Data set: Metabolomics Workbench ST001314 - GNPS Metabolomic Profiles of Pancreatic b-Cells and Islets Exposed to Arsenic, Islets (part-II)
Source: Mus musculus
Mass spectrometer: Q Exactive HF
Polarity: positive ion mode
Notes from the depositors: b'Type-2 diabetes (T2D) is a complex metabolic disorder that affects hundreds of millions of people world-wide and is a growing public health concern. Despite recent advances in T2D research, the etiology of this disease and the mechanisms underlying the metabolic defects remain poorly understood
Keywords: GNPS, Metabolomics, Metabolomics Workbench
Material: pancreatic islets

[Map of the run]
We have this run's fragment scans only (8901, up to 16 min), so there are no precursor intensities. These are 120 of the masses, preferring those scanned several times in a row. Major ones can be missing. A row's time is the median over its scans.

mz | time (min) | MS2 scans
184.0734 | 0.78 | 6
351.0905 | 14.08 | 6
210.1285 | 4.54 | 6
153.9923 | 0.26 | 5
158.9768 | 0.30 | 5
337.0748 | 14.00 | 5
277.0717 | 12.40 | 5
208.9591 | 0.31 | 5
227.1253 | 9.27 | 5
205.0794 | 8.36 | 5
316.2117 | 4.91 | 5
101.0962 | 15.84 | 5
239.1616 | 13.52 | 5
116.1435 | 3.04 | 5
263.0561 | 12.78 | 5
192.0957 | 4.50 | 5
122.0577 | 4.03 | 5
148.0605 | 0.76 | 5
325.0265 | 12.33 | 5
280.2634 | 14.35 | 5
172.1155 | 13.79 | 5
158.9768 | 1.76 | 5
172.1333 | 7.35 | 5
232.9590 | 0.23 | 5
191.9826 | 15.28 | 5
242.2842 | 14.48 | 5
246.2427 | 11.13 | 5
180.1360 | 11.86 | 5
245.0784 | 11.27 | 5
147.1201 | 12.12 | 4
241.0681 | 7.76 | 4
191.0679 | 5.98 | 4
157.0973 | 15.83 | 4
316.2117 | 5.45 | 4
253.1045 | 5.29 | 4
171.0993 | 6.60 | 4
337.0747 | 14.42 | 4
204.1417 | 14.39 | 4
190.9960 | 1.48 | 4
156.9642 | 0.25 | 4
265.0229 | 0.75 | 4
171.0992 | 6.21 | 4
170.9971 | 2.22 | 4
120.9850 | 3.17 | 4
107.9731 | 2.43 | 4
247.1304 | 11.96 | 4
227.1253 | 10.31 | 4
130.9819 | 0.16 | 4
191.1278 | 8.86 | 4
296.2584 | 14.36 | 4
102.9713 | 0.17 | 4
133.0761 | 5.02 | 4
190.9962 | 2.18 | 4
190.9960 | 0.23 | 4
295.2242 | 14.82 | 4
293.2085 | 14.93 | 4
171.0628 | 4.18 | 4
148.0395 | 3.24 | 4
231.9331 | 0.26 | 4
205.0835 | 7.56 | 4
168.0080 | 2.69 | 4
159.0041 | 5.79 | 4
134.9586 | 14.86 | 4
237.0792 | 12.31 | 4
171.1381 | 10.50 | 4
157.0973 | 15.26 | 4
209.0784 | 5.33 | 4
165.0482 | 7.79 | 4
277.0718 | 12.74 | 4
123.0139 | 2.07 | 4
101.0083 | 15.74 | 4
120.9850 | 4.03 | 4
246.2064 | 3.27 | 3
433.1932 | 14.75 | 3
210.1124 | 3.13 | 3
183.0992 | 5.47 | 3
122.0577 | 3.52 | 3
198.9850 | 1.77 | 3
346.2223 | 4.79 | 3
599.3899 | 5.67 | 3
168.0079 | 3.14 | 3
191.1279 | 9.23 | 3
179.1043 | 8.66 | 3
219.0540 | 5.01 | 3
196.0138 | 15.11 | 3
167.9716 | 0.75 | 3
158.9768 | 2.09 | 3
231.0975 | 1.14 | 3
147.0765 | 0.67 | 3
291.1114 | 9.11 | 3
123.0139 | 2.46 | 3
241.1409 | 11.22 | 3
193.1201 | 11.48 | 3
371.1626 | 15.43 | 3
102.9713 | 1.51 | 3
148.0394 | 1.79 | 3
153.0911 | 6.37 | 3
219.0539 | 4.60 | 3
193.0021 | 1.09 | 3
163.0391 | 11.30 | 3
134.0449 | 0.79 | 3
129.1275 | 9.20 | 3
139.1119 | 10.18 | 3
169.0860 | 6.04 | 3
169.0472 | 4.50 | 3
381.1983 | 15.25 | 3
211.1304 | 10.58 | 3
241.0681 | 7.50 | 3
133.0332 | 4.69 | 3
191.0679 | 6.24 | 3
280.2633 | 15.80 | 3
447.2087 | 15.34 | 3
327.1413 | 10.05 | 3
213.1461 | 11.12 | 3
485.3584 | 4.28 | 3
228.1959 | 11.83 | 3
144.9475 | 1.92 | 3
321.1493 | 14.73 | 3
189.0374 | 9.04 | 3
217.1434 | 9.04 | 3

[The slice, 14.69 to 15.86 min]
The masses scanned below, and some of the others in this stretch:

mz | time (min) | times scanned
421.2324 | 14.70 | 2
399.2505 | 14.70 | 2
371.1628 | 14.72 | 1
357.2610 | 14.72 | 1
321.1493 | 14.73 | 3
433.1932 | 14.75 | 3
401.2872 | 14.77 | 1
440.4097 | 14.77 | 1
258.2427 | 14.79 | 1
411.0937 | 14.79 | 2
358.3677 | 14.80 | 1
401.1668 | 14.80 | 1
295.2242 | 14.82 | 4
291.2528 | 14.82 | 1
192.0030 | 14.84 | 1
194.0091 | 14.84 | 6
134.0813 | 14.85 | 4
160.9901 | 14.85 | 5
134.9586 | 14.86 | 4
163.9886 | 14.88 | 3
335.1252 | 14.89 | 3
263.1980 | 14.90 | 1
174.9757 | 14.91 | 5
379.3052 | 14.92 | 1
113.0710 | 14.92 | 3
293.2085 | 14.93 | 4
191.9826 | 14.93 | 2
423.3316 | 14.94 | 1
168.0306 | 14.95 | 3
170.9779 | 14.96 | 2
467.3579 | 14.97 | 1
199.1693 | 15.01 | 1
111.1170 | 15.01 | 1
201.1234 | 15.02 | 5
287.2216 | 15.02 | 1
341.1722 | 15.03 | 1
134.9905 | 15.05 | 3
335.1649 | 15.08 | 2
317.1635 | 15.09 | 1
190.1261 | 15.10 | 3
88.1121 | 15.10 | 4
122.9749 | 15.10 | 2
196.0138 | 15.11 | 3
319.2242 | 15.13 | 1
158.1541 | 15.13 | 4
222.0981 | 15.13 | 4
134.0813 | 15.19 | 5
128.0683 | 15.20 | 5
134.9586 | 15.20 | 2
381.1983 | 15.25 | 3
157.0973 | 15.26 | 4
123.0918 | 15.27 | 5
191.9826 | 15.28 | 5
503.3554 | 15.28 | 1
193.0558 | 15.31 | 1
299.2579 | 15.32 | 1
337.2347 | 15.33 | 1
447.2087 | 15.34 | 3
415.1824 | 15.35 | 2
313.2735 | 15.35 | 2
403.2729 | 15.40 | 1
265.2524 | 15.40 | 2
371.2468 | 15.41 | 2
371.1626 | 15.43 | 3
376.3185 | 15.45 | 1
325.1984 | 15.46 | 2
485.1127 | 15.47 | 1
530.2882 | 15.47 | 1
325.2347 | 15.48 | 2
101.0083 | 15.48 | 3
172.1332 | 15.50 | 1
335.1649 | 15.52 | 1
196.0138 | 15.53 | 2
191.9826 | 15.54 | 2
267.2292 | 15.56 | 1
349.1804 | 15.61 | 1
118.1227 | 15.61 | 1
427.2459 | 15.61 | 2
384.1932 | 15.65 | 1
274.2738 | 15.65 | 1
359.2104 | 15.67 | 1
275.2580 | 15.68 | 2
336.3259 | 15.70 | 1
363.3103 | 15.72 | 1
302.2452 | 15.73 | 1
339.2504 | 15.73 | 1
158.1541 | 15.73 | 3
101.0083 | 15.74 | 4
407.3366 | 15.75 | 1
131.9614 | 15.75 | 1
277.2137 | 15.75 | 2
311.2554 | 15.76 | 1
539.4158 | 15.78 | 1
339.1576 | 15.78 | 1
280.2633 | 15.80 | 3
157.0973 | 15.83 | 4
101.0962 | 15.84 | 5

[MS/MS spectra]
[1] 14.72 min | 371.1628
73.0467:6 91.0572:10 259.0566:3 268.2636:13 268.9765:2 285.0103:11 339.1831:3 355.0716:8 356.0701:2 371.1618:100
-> Reads as metal adduct ion. Estimated probability 0.90.

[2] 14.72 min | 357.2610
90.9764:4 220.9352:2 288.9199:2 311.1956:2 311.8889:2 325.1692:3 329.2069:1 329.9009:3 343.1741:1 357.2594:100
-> The ion is C18H38NaO5+. Another ion of the same compound would help confirm this.

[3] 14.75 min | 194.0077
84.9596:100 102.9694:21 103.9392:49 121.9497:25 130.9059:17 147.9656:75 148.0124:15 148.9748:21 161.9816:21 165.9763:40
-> Reads as inorganic or metal-containing ion. Estimated probability 0.80.

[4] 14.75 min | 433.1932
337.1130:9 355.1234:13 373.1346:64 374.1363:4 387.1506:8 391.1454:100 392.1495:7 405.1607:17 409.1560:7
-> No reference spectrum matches. No formula scored well. Precursor loses C2H4 to 405.1607, C3H6 to 391.1454.

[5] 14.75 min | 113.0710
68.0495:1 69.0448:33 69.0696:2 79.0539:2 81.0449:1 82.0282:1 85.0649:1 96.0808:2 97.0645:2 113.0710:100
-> [M+H]+ of C5H8N2O; best candidate, uncertain: OCCn1ccnc1. Estimated probability 0.59.
Structure candidates for C5H8N2O [M+H]+, most likely first:
- OCCn1ccnc1, p=59%
- something else, p=41%
Peak formulas, by exact mass:
- m/z 113.0710 C5H9N2O+ (precursor)
- m/z 69.0448 C3H5N2+
- m/z 68.0495 C4H6N+

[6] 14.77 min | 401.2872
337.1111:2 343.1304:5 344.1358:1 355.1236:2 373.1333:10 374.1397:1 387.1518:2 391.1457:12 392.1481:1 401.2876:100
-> The ion is C20H42NaO6+. Another ion of the same compound would help confirm this.

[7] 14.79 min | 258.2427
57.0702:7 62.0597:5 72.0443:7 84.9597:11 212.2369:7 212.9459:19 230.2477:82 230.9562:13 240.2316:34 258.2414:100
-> Ion C15H32NO2+, likely [M+H]+ of C15H31NO2; structure open. Estimated probability 0.90.
Structure candidates for C15H31NO2 [M+H]+, most likely first:
- CCCCCCCCCCCCN(C=O)CCO (in silico), p=20%
- something else, p=80%
Peak formulas, by exact mass:
- m/z 258.2414 C15H32NO2+ (precursor)
- m/z 240.2316 C15H30NO+
- m/z 230.2477 C14H32NO+
- m/z 212.2369 C14H30N+
- m/z 72.0443 C3H6NO+
- m/z 62.0597 C2H8NO+
- m/z 57.0702 C4H9+

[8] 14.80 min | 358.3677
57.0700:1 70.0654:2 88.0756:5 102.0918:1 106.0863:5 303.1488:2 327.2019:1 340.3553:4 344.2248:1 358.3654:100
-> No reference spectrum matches. No formula scored well.

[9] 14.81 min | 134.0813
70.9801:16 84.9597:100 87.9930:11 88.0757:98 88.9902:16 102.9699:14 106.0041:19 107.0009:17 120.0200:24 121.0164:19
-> Ion C5H12NO3+, likely [M+H]+ of C5H11NO3; structure open. Much of the strong signal is not assigned to this ion.

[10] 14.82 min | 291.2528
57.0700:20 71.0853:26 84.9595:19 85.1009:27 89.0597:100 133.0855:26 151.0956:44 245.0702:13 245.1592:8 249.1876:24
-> Ion C16H35O4+, likely [M+H]+ of C16H34O4; structure open. Estimated probability 0.92. Class: Organooxygen compounds. A better scan would help confirm this.
Structure candidates for C16H34O4 [M+H]+, most likely first:
- 2-[2-(2-decoxyethoxy)ethoxy]ethanol, CCCCCCCCCCOCCOCCOCCO, p=39%
- something else, p=61%
Peak formulas, by exact mass:
- m/z 151.0956 C6H15O4+
- m/z 85.1009 C6H13+
- m/z 71.0853 C5H11+
- m/z 57.0700 C4H9+

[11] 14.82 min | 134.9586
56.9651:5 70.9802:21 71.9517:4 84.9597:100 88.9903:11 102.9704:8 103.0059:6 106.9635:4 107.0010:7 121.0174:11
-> Reads as inorganic or metal-containing ion. Estimated probability 0.80.

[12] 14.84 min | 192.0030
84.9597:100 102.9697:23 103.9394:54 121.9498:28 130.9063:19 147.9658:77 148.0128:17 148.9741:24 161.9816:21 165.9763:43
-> Reads as inorganic or metal-containing ion. Estimated probability 0.80.

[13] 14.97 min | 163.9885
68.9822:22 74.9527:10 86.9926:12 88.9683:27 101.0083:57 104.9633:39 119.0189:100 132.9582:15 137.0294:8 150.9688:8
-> Reads as inorganic or metal-containing ion. Estimated probability 0.80.

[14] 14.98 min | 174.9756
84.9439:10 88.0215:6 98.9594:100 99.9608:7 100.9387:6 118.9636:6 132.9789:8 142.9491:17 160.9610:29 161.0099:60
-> Reads as inorganic or metal-containing ion. Estimated probability 0.80.

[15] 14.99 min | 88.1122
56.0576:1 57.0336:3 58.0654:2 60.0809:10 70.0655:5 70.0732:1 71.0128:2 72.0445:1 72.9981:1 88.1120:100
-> Ion C5H14N+, likely [M+H]+ of C5H13N; structure open.

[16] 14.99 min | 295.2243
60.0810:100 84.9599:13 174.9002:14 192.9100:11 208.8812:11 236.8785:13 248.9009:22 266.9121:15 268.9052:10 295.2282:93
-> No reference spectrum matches. No formula scored well.

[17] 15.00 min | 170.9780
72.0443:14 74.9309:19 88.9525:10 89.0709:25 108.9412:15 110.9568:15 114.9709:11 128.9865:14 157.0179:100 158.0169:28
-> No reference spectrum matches. No formula scored well. Precursor loses C2H4O2 to 110.9568.

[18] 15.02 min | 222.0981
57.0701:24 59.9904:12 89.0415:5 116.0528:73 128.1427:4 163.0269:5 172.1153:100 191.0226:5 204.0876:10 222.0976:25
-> [M+H]+ of C9H19NOS2; best candidate, uncertain: hydroxy N,N-dibutylcarbamodithioate, CCCCN(CCCC)C(=S)SO. Estimated probability 0.59. Class: Organonitrogen compounds.
Structure candidates for C9H19NOS2 [M+H]+, most likely first:
- hydroxy N,N-dibutylcarbamodithioate, CCCCN(CCCC)C(=S)SO, p=59%
- something else, p=41%
Peak formulas, by exact mass:
- m/z 222.0976 C9H20NOS2+ (precursor)
- m/z 204.0876 C9H18NS2+
- m/z 172.1153 C9H18NS+
- m/z 128.1427 C8H18N+
- m/z 116.0528 C5H10NS+
- m/z 89.0415 C4H9S+
- m/z 59.9904 CH2NS+
- m/z 57.0701 C4H9+

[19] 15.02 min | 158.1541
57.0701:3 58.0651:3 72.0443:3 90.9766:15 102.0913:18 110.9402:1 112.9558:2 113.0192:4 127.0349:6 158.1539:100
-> Tentative composition C9H20NO+. Estimated probability 0.67.
Peak formulas, by exact mass:
- m/z 158.1539 C9H20NO+ (precursor)
- m/z 102.0913 C5H12NO+
- m/z 72.0443 C3H6NO+
- m/z 58.0651 C3H8N+
- m/z 57.0701 C4H9+

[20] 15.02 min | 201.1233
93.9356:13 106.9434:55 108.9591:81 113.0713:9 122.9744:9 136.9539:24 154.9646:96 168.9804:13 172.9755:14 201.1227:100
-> Reads as inorganic or metal-containing ion. Estimated probability 0.80.

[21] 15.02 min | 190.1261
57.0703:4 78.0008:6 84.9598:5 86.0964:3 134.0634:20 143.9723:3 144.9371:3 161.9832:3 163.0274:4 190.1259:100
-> Tentative composition C9H20NOS+. Estimated probability 0.82.
Peak formulas, by exact mass:
- m/z 190.1259 C9H20NOS+ (precursor)
- m/z 134.0634 C5H12NOS+
- m/z 86.0964 C5H12N+
- m/z 78.0008 CH4NOS+
- m/z 57.0703 C4H9+

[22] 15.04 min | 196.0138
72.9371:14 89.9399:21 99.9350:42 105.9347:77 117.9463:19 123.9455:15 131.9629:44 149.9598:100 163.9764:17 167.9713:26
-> Reads as inorganic or metal-containing ion. Estimated probability 0.80.

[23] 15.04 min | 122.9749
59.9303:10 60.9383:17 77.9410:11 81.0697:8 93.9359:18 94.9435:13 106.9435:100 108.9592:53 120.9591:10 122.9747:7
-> Reads as inorganic or metal-containing ion. Estimated probability 0.80.

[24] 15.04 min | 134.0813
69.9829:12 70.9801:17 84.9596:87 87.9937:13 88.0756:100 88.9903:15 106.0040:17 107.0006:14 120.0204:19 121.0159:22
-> Ion C5H12NO3+, likely [M+H]+ of C5H11NO3; structure open. Much of the strong signal is not assigned to this ion.

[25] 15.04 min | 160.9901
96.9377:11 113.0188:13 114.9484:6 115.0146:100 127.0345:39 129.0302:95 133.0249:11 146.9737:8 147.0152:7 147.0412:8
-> Probably not a sample metabolite as such: magnesium adduct ion, MgC7H5OS+. Estimated probability 0.63.

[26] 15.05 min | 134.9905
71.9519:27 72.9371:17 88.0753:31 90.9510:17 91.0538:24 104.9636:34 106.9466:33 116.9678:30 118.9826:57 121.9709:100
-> Reads as inorganic or metal-containing ion. Estimated probability 0.80.

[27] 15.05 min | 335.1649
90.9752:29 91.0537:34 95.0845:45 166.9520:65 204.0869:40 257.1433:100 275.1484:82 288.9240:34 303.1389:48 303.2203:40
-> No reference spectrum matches. No formula scored well. Precursor loses CH4O to 303.1389.

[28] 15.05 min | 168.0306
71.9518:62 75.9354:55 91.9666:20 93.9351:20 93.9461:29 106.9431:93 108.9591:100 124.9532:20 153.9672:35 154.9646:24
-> Reads as inorganic or metal-containing ion. Estimated probability 0.80.

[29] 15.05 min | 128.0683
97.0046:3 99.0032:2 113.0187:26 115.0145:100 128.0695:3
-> The ion is C4H11NNaO2+. Another ion of the same compound would help confirm this. Much of the strong signal is not assigned to this ion.

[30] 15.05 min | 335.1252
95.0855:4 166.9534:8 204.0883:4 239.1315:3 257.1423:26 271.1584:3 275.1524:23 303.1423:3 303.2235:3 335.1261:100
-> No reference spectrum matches. No formula scored well.

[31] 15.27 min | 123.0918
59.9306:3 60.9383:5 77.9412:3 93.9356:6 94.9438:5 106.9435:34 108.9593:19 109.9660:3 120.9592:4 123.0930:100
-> Tentative composition C7H11N2+. The call may need more than this one scan.

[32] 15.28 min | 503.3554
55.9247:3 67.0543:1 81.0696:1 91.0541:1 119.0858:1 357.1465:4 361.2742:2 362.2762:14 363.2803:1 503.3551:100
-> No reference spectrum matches. No formula scored well.

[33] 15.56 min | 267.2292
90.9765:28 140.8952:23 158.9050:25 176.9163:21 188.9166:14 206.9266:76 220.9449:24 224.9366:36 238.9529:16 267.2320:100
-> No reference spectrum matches. No formula scored well.

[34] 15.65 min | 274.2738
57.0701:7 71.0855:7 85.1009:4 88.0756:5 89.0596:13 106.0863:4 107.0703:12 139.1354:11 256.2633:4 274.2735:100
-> Ion C16H36NO2+, likely [M+H]+ of C16H35NO2; structure open. Estimated probability 0.90.
Structure candidates, most likely first:
- Lauryldiethanolamine, CCCCCCCCCCCCN(CCO)CCO as [M+H]+, p=10%
- Palmitic acid, CCCCCCCCCCCCCCCC(=O)O as [M+NH4]+, p=9%
- Dodecyl isobutyrate, CCCCCCCCCCCCOC(=O)C(C)C as [M+NH4]+, p=3%
- something else, p=78%
Peak formulas, by exact mass:
- m/z 274.2735 C16H36NO2+ (precursor)
- m/z 256.2633 C16H34NO+
- m/z 106.0863 C4H12NO2+
- m/z 88.0756 C4H10NO+
- m/z 85.1009 C6H13+
- m/z 71.0855 C5H11+
- m/z 57.0701 C4H9+

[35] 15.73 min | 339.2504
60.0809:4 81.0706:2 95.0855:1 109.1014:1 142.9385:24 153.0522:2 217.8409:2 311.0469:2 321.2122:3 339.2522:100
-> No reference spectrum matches. No formula scored well.

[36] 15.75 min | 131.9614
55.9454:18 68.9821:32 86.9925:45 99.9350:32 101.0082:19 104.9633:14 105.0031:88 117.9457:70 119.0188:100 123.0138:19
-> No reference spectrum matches. No formula scored well. Precursor loses CH4O to 99.9350.

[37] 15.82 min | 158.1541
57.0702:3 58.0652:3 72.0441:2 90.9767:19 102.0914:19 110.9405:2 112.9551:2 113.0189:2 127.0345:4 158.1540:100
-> Tentative composition C9H20NO+.

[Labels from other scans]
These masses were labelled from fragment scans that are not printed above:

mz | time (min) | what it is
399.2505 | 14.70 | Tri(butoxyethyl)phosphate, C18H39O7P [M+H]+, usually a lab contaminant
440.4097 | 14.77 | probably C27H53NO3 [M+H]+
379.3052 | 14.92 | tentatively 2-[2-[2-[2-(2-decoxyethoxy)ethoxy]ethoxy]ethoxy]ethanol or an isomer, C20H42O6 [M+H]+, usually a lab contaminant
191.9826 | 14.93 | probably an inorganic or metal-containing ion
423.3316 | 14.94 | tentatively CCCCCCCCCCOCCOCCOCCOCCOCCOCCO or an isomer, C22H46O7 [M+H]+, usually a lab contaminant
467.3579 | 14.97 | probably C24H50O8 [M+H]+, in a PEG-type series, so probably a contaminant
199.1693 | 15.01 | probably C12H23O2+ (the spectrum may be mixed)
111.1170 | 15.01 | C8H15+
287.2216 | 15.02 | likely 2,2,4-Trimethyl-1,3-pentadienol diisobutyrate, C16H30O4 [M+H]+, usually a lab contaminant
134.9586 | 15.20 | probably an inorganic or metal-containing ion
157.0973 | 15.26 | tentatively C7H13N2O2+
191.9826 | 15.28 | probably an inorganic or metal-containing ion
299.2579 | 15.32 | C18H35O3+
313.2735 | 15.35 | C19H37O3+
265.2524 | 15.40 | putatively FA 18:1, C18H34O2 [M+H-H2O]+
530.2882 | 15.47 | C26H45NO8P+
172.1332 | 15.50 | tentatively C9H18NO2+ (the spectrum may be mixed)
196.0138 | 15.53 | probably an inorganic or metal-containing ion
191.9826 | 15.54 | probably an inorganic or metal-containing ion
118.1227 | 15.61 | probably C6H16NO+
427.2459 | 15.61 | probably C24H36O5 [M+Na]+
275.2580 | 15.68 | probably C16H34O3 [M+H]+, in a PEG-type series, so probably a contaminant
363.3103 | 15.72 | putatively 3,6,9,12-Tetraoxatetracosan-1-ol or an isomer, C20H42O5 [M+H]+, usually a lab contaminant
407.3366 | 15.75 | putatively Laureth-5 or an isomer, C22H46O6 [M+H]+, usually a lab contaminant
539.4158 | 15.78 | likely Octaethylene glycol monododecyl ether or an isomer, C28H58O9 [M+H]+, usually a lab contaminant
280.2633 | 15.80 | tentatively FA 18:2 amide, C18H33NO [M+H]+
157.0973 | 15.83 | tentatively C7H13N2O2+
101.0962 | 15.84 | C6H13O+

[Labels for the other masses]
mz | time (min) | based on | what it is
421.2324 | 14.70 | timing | probably [M+Na]+ of the molecule that gives 399.2505 (Tri(butoxyethyl)phosphate), usually a lab contaminant
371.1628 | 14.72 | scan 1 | probably a metal adduct ion
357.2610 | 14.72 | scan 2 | probably C18H38NaO5+
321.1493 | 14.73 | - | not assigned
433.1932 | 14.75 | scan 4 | not assigned
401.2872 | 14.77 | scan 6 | probably C20H42NaO6+
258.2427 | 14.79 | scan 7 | probably C15H31NO2 [M+H]+
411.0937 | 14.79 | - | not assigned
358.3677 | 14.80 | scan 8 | not assigned
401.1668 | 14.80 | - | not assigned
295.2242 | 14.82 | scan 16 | not assigned
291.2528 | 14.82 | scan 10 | probably C16H34O4 [M+H]+, in a PEG-type series, so probably a contaminant
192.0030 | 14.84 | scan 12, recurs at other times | probably an inorganic or metal-containing ion (perhaps background, or a peak's tail)
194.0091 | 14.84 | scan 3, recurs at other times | probably an inorganic or metal-containing ion (perhaps background, or a peak's tail)
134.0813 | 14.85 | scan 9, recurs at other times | probably C5H11NO3 [M+H]+ (the spectrum may be mixed) (perhaps background, or a peak's tail)
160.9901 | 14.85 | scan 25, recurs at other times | probably a magnesium adduct ion (perhaps background, or a peak's tail)
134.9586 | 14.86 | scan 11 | probably an inorganic or metal-containing ion
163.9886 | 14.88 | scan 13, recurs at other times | probably an inorganic or metal-containing ion (perhaps background, or a peak's tail)
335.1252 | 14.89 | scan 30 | not assigned
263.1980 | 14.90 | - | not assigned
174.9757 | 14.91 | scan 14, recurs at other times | probably an inorganic or metal-containing ion (perhaps background, or a peak's tail)
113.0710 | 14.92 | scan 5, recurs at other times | tentatively OCCn1ccnc1, C5H8N2O [M+H]+ (perhaps background, or a peak's tail)
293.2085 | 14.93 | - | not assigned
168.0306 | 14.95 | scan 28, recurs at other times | probably an inorganic or metal-containing ion (perhaps background, or a peak's tail)
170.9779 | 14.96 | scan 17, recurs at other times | not assigned (perhaps background, or a peak's tail)
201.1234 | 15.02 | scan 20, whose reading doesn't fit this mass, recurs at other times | not assigned (perhaps background, or a peak's tail)
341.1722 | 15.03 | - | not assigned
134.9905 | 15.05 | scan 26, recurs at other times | probably an inorganic or metal-containing ion (perhaps background, or a peak's tail)
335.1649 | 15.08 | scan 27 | not assigned
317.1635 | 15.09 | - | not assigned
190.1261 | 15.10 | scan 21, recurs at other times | tentatively C9H20NOS+ (perhaps background, or a peak's tail)
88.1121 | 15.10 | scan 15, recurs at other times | probably C5H13N [M+H]+ (perhaps background, or a peak's tail)
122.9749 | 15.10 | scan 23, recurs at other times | probably an inorganic or metal-containing ion (perhaps background, or a peak's tail)
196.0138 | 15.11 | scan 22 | probably an inorganic or metal-containing ion
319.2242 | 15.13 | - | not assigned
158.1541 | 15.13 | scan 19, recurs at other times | tentatively C9H20NO+ (perhaps background, or a peak's tail)
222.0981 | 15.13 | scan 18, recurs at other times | tentatively hydroxy N,N-dibutylcarbamodithioate, C9H19NOS2 [M+H]+, usually a lab contaminant (perhaps background, or a peak's tail)
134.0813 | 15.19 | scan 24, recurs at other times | probably C5H11NO3 [M+H]+ (the spectrum may be mixed) (perhaps background, or a peak's tail)
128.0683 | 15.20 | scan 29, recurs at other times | probably C4H11NNaO2+ (the spectrum may be mixed) (perhaps background, or a peak's tail)
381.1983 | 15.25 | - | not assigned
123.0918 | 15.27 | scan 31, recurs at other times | tentatively C7H11N2+ (perhaps background, or a peak's tail)
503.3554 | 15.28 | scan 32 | not assigned
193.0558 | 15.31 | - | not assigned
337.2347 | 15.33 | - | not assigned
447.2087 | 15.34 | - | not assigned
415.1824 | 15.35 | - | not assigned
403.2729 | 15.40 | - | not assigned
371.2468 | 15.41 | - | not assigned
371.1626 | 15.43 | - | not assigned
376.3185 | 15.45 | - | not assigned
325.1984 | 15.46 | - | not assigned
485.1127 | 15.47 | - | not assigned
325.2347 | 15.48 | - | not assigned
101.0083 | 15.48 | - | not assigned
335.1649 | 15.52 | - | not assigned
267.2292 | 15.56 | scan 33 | not assigned
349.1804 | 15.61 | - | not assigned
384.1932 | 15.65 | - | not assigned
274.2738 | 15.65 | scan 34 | probably C16H35NO2 [M+H]+
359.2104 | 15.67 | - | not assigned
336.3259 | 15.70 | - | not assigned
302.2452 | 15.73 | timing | probably [M+Na]+ of the molecule that gives 280.2633 (tentatively FA 18:2 amide)
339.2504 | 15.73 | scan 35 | not assigned
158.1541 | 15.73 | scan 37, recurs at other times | tentatively C9H20NO+ (perhaps background, or a peak's tail)
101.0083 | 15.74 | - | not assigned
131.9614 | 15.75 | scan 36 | not assigned
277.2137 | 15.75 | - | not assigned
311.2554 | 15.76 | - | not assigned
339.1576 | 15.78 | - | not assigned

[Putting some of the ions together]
- At 14.70 min, 2 masses probably come from one molecule, Tri(butoxyethyl)phosphate (C18H39O7P), usually a lab contaminant: 399.2505 [M+H]+ and 421.2324 [M+Na]+.
- At 15.80 min, 2 masses probably come from one molecule, tentatively FA 18:2 amide (C18H33NO): 280.2633 [M+H]+ and 302.2452 [M+Na]+.